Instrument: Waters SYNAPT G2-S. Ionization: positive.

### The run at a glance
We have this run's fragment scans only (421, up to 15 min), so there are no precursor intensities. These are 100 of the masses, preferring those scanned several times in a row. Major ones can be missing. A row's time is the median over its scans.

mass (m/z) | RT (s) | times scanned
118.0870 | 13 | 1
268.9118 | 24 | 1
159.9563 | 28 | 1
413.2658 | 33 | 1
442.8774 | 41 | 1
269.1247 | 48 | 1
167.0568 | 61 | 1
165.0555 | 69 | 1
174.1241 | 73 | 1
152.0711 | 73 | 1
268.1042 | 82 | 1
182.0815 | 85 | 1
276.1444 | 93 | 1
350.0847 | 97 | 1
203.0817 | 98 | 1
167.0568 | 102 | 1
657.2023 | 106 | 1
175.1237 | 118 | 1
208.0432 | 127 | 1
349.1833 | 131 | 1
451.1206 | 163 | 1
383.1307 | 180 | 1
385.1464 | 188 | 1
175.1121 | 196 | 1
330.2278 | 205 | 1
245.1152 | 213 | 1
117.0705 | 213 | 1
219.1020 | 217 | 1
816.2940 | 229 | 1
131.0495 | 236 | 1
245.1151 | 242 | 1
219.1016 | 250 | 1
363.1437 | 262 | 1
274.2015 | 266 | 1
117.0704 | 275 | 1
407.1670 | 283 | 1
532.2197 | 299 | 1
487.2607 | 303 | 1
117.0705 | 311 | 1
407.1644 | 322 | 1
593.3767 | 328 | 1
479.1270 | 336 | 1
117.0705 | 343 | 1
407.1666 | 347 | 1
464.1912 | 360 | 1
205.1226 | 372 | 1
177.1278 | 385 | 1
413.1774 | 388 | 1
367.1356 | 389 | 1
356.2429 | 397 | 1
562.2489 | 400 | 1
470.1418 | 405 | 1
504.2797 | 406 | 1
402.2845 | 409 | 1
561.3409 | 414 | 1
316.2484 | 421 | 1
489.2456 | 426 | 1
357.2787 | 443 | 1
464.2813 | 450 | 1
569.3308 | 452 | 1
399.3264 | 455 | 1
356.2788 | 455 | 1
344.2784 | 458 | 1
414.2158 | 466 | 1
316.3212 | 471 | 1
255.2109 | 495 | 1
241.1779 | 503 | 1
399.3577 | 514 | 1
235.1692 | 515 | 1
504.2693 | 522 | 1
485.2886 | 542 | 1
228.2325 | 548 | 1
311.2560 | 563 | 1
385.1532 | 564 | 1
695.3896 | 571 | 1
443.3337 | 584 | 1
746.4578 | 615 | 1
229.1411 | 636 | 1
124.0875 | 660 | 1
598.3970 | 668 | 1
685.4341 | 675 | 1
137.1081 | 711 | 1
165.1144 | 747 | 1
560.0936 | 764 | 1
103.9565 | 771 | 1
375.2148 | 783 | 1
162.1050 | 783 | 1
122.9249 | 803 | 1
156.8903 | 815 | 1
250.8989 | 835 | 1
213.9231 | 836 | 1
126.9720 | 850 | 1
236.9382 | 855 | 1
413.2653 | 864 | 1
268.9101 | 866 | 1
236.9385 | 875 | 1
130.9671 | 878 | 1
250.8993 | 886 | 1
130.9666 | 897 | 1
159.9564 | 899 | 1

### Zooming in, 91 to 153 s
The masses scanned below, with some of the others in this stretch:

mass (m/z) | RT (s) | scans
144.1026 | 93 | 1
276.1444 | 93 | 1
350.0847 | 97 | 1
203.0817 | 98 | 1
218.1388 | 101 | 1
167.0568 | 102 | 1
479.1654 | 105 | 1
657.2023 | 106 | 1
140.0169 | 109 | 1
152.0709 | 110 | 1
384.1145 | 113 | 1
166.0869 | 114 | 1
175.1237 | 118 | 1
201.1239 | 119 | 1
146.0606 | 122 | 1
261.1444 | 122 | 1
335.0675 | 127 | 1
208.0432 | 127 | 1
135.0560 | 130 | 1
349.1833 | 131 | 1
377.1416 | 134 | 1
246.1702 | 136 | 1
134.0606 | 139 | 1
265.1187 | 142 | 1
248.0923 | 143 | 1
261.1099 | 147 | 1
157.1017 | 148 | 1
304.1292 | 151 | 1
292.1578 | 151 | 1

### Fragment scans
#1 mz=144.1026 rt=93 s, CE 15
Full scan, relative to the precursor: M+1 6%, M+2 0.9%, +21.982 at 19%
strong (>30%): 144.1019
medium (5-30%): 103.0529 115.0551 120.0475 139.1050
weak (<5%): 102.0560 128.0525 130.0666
The ion is C7H14NO2+. This scan alone may not settle the call.

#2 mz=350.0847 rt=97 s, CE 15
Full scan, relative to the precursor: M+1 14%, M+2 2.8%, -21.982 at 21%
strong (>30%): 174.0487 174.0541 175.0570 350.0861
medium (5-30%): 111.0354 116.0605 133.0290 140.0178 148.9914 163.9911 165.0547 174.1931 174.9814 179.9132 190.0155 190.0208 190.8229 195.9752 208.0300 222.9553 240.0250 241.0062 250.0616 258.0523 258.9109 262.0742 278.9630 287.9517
[M+Na]+ of C14H17NO8; a weak lead is CC(=O)Nc1ccccc1OC1OC(C(=O)O)C(O)C(O)C1O or something close to it. This ion alone may not settle the call.

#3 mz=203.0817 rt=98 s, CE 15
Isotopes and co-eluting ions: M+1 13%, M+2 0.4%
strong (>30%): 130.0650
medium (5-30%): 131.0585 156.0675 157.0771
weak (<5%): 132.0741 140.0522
Ion C11H11N2O2+, likely [M+H]+ of C11H10N2O2; structure open. This scan alone may not settle the call.
Possible structures for C11H10N2O2 [M+H]+ (probability):
Imino-tryptophan, N=C(Cc1c[nH]c2ccccc12)C(=O)O: 9%
2-(1H-1,4-benzodiazepin-3-yl)acetic acid, O=C(O)CC1=CNc2ccccc2C=N1: 3%
other: 88%

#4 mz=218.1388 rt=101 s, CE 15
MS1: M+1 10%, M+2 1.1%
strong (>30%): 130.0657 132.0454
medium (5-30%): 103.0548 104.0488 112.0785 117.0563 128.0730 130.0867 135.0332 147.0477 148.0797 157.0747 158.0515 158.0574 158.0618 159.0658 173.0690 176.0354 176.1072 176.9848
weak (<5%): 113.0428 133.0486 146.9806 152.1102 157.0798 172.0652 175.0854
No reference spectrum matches. Formula: undetermined. Neutral losses: C3H9N to 159.0658.

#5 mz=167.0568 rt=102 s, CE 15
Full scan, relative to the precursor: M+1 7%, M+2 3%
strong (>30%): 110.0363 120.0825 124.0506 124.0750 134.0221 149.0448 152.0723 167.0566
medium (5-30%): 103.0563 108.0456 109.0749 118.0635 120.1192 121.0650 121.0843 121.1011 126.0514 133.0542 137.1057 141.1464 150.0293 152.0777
The ion is C6H7N4O2+. This scan alone may not settle the call. Some main peaks are unassigned, so the spectrum may be mixed.

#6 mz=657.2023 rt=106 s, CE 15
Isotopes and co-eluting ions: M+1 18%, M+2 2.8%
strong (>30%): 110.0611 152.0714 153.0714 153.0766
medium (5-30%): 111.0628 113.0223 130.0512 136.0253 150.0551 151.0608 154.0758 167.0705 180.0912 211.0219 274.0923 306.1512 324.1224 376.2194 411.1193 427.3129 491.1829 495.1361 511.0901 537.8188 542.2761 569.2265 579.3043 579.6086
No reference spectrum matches. Formula: undetermined. Low-mass fragments fit 110.0611 C6H8NO+.

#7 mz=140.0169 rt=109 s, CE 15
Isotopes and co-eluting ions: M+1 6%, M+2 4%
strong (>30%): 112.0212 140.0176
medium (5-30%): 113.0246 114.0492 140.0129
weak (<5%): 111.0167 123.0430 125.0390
The ion is C6H6NOS+. This ion alone may not settle the call.

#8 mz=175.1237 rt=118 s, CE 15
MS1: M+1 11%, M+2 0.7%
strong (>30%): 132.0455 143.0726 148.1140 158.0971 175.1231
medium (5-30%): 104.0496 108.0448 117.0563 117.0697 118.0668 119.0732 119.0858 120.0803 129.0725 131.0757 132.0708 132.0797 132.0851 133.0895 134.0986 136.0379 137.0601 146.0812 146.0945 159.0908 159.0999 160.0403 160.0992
The ion is C11H15N2+. This scan alone may not settle the call.

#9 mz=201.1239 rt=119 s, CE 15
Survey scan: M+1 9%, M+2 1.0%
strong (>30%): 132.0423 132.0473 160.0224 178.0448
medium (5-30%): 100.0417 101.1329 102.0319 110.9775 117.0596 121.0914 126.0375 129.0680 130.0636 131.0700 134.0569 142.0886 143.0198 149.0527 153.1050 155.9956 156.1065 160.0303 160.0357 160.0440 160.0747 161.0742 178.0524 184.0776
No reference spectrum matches. Formula: undetermined. Low-mass fragments fit 101.1329 C7H17+.

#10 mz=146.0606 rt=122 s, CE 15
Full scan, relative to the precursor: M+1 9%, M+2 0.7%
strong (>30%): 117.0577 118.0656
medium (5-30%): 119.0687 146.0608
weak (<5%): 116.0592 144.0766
The ion is C9H8NO+.

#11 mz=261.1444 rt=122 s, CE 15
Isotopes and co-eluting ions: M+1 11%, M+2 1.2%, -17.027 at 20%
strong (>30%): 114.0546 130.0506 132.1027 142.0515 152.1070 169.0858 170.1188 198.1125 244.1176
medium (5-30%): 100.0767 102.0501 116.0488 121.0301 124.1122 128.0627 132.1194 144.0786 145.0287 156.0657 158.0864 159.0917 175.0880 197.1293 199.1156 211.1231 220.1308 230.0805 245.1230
Likely CC(C)CC(NC(CCC(N)=O)C(=O)O)C(=O)O or a close isomer (C11H20N2O5, [M+H]+).
Possible structures for C11H20N2O5 [M+H]+ (probability):
CC(C)CC(NC(CCC(N)=O)C(=O)O)C(=O)O: 32%
other: 68%

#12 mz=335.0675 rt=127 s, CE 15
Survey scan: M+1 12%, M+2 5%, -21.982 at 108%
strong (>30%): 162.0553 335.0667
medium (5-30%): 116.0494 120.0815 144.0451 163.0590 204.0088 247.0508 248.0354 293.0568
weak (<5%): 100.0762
[M+Na]+ of C13H16N2O5S; a weak lead is Acetaminophen mercapturate, CC(=O)Nc1ccc(O)c(SCC(NC(C)=O)C(=O)O)c1 or something close to it. Likely class: Carboxylic acids and derivatives. This scan alone may not settle the call.
Possible structures for C13H16N2O5S [M+Na]+ (probability):
Acetaminophen mercapturate, CC(=O)Nc1ccc(O)c(SCC(NC(C)=O)C(=O)O)c1: 32%
other: 68%

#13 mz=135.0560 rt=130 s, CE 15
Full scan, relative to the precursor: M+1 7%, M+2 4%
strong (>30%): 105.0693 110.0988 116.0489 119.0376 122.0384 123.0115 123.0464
Tentative composition C7H7N2O+. This scan alone may not settle the call. Some main peaks are unassigned, so the spectrum may be mixed.

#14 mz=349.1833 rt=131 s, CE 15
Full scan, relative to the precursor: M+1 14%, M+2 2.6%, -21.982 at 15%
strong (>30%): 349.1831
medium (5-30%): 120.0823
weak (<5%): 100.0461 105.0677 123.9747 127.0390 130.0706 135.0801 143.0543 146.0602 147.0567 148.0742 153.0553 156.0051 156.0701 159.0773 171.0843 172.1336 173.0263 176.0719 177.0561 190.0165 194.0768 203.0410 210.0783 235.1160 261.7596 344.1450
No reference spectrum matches. Formula: undetermined.

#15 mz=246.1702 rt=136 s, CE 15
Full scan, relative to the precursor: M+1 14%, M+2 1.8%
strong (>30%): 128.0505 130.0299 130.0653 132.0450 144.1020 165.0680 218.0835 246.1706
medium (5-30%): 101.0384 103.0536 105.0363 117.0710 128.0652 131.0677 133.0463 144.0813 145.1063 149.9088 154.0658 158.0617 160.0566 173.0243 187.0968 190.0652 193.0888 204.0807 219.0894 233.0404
Tentative composition C12H24NO4+. This scan alone may not settle the call.

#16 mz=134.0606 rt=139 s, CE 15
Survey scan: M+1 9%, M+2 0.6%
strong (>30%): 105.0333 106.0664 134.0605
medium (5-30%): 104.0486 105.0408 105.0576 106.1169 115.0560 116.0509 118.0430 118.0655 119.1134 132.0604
Ion C8H8NO+, likely [M+H]+ of C8H7NO; structure open.
Possible structures for C8H7NO [M+H]+ (probability):
2-Oxindole, O=C1Cc2ccccc2N1: 24%
Isoindolin-1-one, OC1=NCc2ccccc21: 4%
3-hydroxyindole, Oc1c[nH]c2ccccc12: 3%
other: 69%

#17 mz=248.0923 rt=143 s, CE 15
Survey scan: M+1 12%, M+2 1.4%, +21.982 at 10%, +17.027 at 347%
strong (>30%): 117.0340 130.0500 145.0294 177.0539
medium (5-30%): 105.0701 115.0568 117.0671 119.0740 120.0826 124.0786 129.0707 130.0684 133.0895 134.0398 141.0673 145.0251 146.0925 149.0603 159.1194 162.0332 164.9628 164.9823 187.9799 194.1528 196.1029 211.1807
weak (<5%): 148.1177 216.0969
Tentative composition C13H14NO4+.

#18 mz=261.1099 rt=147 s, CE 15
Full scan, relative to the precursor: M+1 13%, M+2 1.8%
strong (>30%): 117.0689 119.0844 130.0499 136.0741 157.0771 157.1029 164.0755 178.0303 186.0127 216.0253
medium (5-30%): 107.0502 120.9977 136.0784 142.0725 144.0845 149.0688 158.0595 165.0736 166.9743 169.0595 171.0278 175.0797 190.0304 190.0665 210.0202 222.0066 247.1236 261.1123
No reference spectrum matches. Formula: undetermined. Low-mass fragments fit 130.0499 C5H8NO3+, 107.0502 C7H7O+.

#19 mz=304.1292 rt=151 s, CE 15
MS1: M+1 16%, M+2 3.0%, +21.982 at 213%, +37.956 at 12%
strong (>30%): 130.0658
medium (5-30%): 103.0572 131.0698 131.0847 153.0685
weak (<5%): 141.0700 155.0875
Ion C15H18N3O4+, likely [M+H]+ of C15H17N3O4; structure open. This scan alone may not settle the call.

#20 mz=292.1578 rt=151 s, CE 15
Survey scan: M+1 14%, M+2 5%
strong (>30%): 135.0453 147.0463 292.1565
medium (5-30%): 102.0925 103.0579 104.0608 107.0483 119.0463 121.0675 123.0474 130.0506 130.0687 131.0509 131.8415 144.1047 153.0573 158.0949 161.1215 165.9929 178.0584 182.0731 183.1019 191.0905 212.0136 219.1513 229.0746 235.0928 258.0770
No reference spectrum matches. Tentative formulas, best first: C13H26NO4S+, score 0.44. Low-mass fragments fit 102.0925 C5H12NO+.

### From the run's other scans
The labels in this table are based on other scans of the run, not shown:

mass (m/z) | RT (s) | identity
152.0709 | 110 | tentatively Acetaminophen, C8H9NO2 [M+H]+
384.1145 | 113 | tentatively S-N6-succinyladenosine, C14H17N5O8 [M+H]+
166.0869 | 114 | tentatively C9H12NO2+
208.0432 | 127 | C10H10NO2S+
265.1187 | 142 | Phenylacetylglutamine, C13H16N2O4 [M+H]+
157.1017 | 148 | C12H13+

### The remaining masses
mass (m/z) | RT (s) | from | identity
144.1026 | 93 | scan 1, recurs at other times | probably C7H14NO2+ (perhaps background, or a peak's tail)
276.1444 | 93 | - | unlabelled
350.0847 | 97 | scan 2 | tentatively CC(=O)Nc1ccccc1OC1OC(C(=O)O)C(O)C(O)C1O or an isomer, C14H17NO8 [M+Na]+
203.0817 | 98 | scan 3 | probably C11H10N2O2 [M+H]+
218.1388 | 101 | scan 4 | unlabelled
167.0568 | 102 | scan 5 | probably C6H7N4O2+ (the spectrum may be mixed)
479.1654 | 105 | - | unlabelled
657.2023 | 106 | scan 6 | unlabelled
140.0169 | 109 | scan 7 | probably C6H6NOS+
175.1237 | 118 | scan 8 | probably C11H15N2+
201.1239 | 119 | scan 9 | unlabelled
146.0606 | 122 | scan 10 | C9H8NO+
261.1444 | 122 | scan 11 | likely CC(C)CC(NC(CCC(N)=O)C(=O)O)C(=O)O or an isomer, C11H20N2O5 [M+H]+
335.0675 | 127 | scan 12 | tentatively Acetaminophen mercapturate or an isomer, C13H16N2O5S [M+Na]+
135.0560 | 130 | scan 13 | tentatively C7H7N2O+ (the spectrum may be mixed)
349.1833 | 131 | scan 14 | unlabelled
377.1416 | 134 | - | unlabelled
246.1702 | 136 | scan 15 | tentatively C12H24NO4+
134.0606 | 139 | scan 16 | probably C8H7NO [M+H]+
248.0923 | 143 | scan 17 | tentatively C13H14NO4+
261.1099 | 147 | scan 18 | unlabelled
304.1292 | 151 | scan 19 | probably C15H17N3O4 [M+H]+
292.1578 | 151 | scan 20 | unlabelled